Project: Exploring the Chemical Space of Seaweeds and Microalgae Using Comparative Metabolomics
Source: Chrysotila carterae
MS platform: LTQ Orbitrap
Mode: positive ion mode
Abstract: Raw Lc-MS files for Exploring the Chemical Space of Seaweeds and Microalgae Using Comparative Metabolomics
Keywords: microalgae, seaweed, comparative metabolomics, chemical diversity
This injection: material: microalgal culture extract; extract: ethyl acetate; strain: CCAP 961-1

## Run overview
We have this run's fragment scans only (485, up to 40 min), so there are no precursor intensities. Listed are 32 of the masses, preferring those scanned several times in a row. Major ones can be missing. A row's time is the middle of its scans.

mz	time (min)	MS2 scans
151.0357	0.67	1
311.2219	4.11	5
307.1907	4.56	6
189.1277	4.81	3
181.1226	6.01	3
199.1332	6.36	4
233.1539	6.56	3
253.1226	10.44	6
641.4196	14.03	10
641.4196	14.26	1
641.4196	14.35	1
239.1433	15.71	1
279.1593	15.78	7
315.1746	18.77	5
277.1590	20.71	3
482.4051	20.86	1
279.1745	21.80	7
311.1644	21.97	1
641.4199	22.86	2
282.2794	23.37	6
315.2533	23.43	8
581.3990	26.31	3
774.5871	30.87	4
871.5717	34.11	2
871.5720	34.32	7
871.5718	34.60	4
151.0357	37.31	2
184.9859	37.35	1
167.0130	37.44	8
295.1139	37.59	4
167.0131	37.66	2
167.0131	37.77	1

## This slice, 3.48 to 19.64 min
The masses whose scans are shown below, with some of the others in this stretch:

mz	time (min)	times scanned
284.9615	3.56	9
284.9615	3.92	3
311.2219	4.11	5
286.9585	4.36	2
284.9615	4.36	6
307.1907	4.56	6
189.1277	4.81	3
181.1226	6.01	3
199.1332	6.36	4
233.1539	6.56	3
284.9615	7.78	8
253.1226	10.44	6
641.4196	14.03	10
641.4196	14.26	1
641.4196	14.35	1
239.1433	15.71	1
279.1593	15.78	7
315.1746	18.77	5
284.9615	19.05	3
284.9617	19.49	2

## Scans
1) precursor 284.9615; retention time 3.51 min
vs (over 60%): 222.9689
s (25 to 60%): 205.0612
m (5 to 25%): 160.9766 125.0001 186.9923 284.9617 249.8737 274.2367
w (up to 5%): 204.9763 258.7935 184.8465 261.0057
[M+H]+ of C6H12Cl3O4P, probably Tris(2-chloroethyl) phosphate, O=P(OCCCl)(OCCCl)OCCCl. This scan alone may not settle the call.
Candidates for C6H12Cl3O4P [M+H]+, with the chance of each:
Tris(2-chloroethyl) phosphate, O=P(OCCCl)(OCCCl)OCCCl: 0.84
other: 0.16

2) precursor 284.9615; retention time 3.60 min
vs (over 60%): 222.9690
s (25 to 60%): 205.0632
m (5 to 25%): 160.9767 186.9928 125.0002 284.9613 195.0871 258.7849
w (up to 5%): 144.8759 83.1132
Ion formula C6H13Cl3O4P+; adduct and structure open. This scan alone may not settle the call.

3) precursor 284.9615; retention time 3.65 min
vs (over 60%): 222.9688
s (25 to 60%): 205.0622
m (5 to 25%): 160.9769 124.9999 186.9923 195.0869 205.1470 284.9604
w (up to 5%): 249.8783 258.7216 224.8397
[M+H]+ of C6H12Cl3O4P, probably Tris(2-chloroethyl) phosphate, O=P(OCCCl)(OCCCl)OCCCl. This scan alone may not settle the call.
Candidates for C6H12Cl3O4P [M+H]+, with the chance of each:
Tris(2-chloroethyl) phosphate, O=P(OCCCl)(OCCCl)OCCCl: 0.84
other: 0.16

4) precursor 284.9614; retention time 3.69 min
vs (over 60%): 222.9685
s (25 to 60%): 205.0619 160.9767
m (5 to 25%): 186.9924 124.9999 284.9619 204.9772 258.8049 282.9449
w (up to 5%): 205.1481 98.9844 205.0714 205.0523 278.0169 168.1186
[M+H]+ of C6H12Cl3O4P, probably Tris(2-chloroethyl) phosphate, O=P(OCCCl)(OCCCl)OCCCl. Class: Organic phosphoric acids and derivatives. This scan alone may not settle the call.
Candidates for C6H12Cl3O4P [M+H]+, with the chance of each:
Tris(2-chloroethyl) phosphate, O=P(OCCCl)(OCCCl)OCCCl: 0.87
other: 0.13

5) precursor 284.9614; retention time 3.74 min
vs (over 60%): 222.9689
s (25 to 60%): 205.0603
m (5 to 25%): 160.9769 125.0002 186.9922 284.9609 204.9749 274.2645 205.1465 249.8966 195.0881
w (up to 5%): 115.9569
Ion formula C6H13Cl3O4P+; adduct and structure open. This scan alone may not settle the call.

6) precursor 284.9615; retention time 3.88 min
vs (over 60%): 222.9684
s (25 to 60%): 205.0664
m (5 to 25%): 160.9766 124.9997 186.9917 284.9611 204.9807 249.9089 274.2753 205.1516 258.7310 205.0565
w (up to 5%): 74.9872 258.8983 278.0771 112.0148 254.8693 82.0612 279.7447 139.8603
[M+H]+ of C6H12Cl3O4P, probably Tris(2-chloroethyl) phosphate, O=P(OCCCl)(OCCCl)OCCCl. This scan alone may not settle the call.
Candidates for C6H12Cl3O4P [M+H]+, with the chance of each:
Tris(2-chloroethyl) phosphate, O=P(OCCCl)(OCCCl)OCCCl: 0.84
other: 0.16

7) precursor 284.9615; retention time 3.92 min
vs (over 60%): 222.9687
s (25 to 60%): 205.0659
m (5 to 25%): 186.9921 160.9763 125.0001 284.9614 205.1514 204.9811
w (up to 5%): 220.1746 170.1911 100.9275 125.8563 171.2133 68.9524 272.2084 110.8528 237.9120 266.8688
[M+H]+ of C6H12Cl3O4P, probably Tris(2-chloroethyl) phosphate, O=P(OCCCl)(OCCCl)OCCCl. Class: Organic phosphoric acids and derivatives. This scan alone may not settle the call.
Candidates for C6H12Cl3O4P [M+H]+, with the chance of each:
Tris(2-chloroethyl) phosphate, O=P(OCCCl)(OCCCl)OCCCl: 0.87
other: 0.13

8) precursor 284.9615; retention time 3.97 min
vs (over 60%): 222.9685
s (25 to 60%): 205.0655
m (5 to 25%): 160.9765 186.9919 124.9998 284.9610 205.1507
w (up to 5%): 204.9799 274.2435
[M+H]+ of C6H12Cl3O4P, probably Tris(2-chloroethyl) phosphate, O=P(OCCCl)(OCCCl)OCCCl. This scan alone may not settle the call.
Candidates for C6H12Cl3O4P [M+H]+, with the chance of each:
Tris(2-chloroethyl) phosphate, O=P(OCCCl)(OCCCl)OCCCl: 0.85
other: 0.15

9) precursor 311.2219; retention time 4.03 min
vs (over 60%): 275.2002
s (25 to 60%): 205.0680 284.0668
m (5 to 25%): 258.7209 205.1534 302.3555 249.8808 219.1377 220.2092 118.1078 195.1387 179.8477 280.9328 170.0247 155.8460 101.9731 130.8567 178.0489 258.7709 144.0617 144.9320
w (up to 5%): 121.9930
Tentative composition C18H31O4+. This scan alone may not settle the call.
Assigned peaks:
195.1387: C12H19O2+
275.2002: C18H27O2+ (loss of 2 H2O)

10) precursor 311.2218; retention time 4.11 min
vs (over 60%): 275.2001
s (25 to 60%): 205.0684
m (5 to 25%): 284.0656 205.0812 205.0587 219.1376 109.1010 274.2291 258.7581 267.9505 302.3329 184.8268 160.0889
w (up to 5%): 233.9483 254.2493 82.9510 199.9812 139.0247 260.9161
Tentative composition C18H31O4+.
Assigned peaks:
109.1010: C8H13+
275.2001: C18H27O2+ (loss of 2 H2O)

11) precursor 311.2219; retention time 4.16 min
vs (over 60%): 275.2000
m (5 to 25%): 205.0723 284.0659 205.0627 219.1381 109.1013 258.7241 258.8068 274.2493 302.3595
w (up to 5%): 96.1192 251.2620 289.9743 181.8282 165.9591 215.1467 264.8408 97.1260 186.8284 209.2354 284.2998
Tentative composition C18H31O4+.
Assigned peaks:
109.1013: C8H13+
275.2000: C18H27O2+ (loss of 2 H2O)

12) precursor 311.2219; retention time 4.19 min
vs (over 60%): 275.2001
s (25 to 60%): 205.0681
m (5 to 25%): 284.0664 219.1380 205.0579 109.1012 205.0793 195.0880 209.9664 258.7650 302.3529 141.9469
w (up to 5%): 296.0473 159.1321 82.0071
Tentative composition C18H31O4+.
Assigned peaks:
109.1012: C8H13+
275.2001: C18H27O2+ (loss of 2 H2O)

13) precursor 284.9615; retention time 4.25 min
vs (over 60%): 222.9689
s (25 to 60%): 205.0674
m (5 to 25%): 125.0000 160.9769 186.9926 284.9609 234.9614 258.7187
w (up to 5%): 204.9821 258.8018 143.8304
[M+H]+ of C6H12Cl3O4P, probably Tris(2-chloroethyl) phosphate, O=P(OCCCl)(OCCCl)OCCCl. This scan alone may not settle the call.
Candidates for C6H12Cl3O4P [M+H]+, with the chance of each:
Tris(2-chloroethyl) phosphate, O=P(OCCCl)(OCCCl)OCCCl: 0.84
other: 0.16

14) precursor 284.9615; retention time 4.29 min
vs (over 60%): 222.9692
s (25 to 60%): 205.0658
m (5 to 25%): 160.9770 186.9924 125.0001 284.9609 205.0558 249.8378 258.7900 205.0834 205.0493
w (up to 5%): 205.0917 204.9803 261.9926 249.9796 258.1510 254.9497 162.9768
Ion formula C6H13Cl3O4P+; adduct and structure open. This scan alone may not settle the call.

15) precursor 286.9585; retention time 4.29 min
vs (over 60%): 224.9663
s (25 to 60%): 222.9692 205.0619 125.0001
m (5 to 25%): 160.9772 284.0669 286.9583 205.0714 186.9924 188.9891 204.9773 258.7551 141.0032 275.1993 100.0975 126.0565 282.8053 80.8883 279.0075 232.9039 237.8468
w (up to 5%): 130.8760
Likely inorganic or metal-containing ion.

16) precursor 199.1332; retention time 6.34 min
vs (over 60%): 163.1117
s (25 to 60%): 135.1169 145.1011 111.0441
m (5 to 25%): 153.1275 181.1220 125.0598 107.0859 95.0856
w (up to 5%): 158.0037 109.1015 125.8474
Ion formula C11H19O3+; adduct and structure open.
Assigned peaks:
95.0856: C7H11+
107.0859: C8H11+ (loss of C3H8O3)
109.1015: C8H13+ (loss of C3H6O3)
111.0441: C6H7O2+ (loss of C5H12O)
125.0598: C7H9O2+ (loss of C4H10O)
135.1169: C10H15+ (loss of CH2O2 + H2O)
145.1011: C11H13+ (loss of 3 H2O)
153.1275: C10H17O+ (loss of CH2O2)
163.1117: C11H15O+ (loss of 2 H2O)
181.1220: C11H17O2+ (loss of H2O)

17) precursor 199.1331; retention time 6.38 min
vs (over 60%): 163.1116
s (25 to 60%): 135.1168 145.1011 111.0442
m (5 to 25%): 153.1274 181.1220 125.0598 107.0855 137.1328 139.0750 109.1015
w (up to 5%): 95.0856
Ion formula C11H19O3+; adduct and structure open.
Assigned peaks:
95.0856: C7H11+
107.0855: C8H11+ (loss of C3H8O3)
109.1015: C8H13+ (loss of C3H6O3)
111.0442: C6H7O2+ (loss of C5H12O)
125.0598: C7H9O2+ (loss of C4H10O)
135.1168: C10H15+ (loss of CH2O2 + H2O)
137.1328: C10H17+ (loss of CH2O3)
139.0750: C8H11O2+ (loss of C3H8O)
145.1011: C11H13+ (loss of 3 H2O)
153.1274: C10H17O+ (loss of CH2O2)
163.1116: C11H15O+ (loss of 2 H2O)
181.1220: C11H17O2+ (loss of H2O)

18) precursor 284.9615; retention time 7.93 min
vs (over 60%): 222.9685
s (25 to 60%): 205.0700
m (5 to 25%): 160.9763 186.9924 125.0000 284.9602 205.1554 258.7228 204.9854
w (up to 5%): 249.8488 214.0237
Tris(2-chloroethyl) phosphate, O=P(OCCCl)(OCCCl)OCCCl; C6H12Cl3O4P, [M+H]+. No standard was run. Class: Organic phosphoric acids and derivatives.
Candidates for C6H12Cl3O4P [M+H]+, with the chance of each:
Tris(2-chloroethyl) phosphate, O=P(OCCCl)(OCCCl)OCCCl: 0.90
other: 0.10

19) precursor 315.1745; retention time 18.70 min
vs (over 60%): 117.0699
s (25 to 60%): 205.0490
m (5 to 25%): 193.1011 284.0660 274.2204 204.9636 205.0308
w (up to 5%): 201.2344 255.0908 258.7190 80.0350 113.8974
Small ions: 117.0699 C9H9+. Ranked ion formulas (unconfirmed): C23H23O+, score 0.12. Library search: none.

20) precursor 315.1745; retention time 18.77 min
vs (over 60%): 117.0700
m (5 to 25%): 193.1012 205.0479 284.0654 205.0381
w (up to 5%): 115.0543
Small ions: 117.0700 C9H9+. Ranked ion formulas (unconfirmed): C23H23O+, score 0.39. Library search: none.

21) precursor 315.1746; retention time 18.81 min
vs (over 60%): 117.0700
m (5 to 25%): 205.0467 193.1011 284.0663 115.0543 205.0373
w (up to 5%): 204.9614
Ranked ion formulas (unconfirmed): C23H23O+, score 0.51. Under C23H23O+: fragments: 193.1011 C15H13+, 117.0700 C9H9+, 115.0543 C9H7+. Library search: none.

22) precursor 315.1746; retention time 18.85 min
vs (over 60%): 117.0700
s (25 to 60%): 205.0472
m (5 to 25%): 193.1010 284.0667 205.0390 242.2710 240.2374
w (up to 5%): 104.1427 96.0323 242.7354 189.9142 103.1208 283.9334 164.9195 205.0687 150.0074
Small ions: 117.0700 C9H9+. Ranked ion formulas (unconfirmed): C23H23O+, score 0.14. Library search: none.

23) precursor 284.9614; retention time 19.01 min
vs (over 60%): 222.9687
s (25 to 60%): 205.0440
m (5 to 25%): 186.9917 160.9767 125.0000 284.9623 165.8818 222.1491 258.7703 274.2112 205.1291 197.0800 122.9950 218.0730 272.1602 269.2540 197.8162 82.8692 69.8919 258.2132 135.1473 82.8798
[M+H]+ of C6H12Cl3O4P, probably Tris(2-chloroethyl) phosphate, O=P(OCCCl)(OCCCl)OCCCl. Class: Organic phosphoric acids and derivatives. This scan alone may not settle the call.
Candidates for C6H12Cl3O4P [M+H]+, with the chance of each:
Tris(2-chloroethyl) phosphate, O=P(OCCCl)(OCCCl)OCCCl: 0.87
other: 0.13

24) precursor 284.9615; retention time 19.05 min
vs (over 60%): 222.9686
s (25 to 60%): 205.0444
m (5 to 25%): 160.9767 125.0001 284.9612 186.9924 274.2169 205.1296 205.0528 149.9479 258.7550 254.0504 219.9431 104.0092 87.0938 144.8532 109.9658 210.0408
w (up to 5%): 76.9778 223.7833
[M+H]+ of C6H12Cl3O4P, probably Tris(2-chloroethyl) phosphate, O=P(OCCCl)(OCCCl)OCCCl. This scan alone may not settle the call.
Candidates for C6H12Cl3O4P [M+H]+, with the chance of each:
Tris(2-chloroethyl) phosphate, O=P(OCCCl)(OCCCl)OCCCl: 0.89
other: 0.11

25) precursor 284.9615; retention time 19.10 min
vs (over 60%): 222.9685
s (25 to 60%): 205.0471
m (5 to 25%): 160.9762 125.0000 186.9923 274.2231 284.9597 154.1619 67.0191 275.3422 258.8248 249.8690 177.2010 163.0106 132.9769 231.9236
[M+H]+ of C6H12Cl3O4P, probably Tris(2-chloroethyl) phosphate, O=P(OCCCl)(OCCCl)OCCCl. Class: Organic phosphoric acids and derivatives. This scan alone may not settle the call.
Candidates for C6H12Cl3O4P [M+H]+, with the chance of each:
Tris(2-chloroethyl) phosphate, O=P(OCCCl)(OCCCl)OCCCl: 0.89
other: 0.11

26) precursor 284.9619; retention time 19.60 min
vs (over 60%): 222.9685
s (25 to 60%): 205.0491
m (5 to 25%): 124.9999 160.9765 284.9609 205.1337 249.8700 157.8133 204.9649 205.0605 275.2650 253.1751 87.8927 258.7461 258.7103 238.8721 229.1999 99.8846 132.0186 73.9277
[M+H]+ of C6H12Cl3O4P, probably Tris(2-chloroethyl) phosphate, O=P(OCCCl)(OCCCl)OCCCl. Class: Organic phosphoric acids and derivatives. This scan alone may not settle the call.
Candidates for C6H12Cl3O4P [M+H]+, with the chance of each:
Tris(2-chloroethyl) phosphate, O=P(OCCCl)(OCCCl)OCCCl: 0.88
other: 0.12

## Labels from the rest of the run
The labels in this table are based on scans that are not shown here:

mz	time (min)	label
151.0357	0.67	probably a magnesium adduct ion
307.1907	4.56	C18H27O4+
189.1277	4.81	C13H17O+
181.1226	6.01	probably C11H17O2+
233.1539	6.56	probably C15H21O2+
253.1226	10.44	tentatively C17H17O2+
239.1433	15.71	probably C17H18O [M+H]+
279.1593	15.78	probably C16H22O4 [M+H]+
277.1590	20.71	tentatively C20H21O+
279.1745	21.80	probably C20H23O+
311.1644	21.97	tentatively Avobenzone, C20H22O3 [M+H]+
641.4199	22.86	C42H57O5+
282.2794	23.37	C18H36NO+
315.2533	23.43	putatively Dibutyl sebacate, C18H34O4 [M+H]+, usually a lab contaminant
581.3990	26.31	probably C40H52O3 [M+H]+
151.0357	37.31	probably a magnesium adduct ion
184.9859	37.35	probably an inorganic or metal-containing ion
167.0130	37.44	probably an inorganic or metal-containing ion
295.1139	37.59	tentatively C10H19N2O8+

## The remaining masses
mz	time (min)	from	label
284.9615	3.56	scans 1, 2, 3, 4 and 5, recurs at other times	likely Tris(2-chloroethyl) phosphate, C6H12Cl3O4P [M+H]+, usually a lab contaminant (perhaps background, or a peak's tail)
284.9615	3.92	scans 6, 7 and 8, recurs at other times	likely Tris(2-chloroethyl) phosphate, C6H12Cl3O4P [M+H]+, usually a lab contaminant (perhaps background, or a peak's tail)
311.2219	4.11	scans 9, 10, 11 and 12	tentatively C18H31O4+
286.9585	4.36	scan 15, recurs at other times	probably an inorganic or metal-containing ion (perhaps background, or a peak's tail)
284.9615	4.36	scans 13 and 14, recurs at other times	likely Tris(2-chloroethyl) phosphate, C6H12Cl3O4P [M+H]+, usually a lab contaminant (perhaps background, or a peak's tail)
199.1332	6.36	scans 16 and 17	C11H19O3+
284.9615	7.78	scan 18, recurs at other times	Tris(2-chloroethyl) phosphate, C6H12Cl3O4P [M+H]+, usually a lab contaminant (perhaps background, or a peak's tail)
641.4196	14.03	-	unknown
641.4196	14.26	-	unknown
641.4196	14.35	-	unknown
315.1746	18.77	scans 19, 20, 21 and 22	unknown
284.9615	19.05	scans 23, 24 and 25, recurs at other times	likely Tris(2-chloroethyl) phosphate, C6H12Cl3O4P [M+H]+, usually a lab contaminant (perhaps background, or a peak's tail)
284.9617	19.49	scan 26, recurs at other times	likely Tris(2-chloroethyl) phosphate, C6H12Cl3O4P [M+H]+, usually a lab contaminant (perhaps background, or a peak's tail)
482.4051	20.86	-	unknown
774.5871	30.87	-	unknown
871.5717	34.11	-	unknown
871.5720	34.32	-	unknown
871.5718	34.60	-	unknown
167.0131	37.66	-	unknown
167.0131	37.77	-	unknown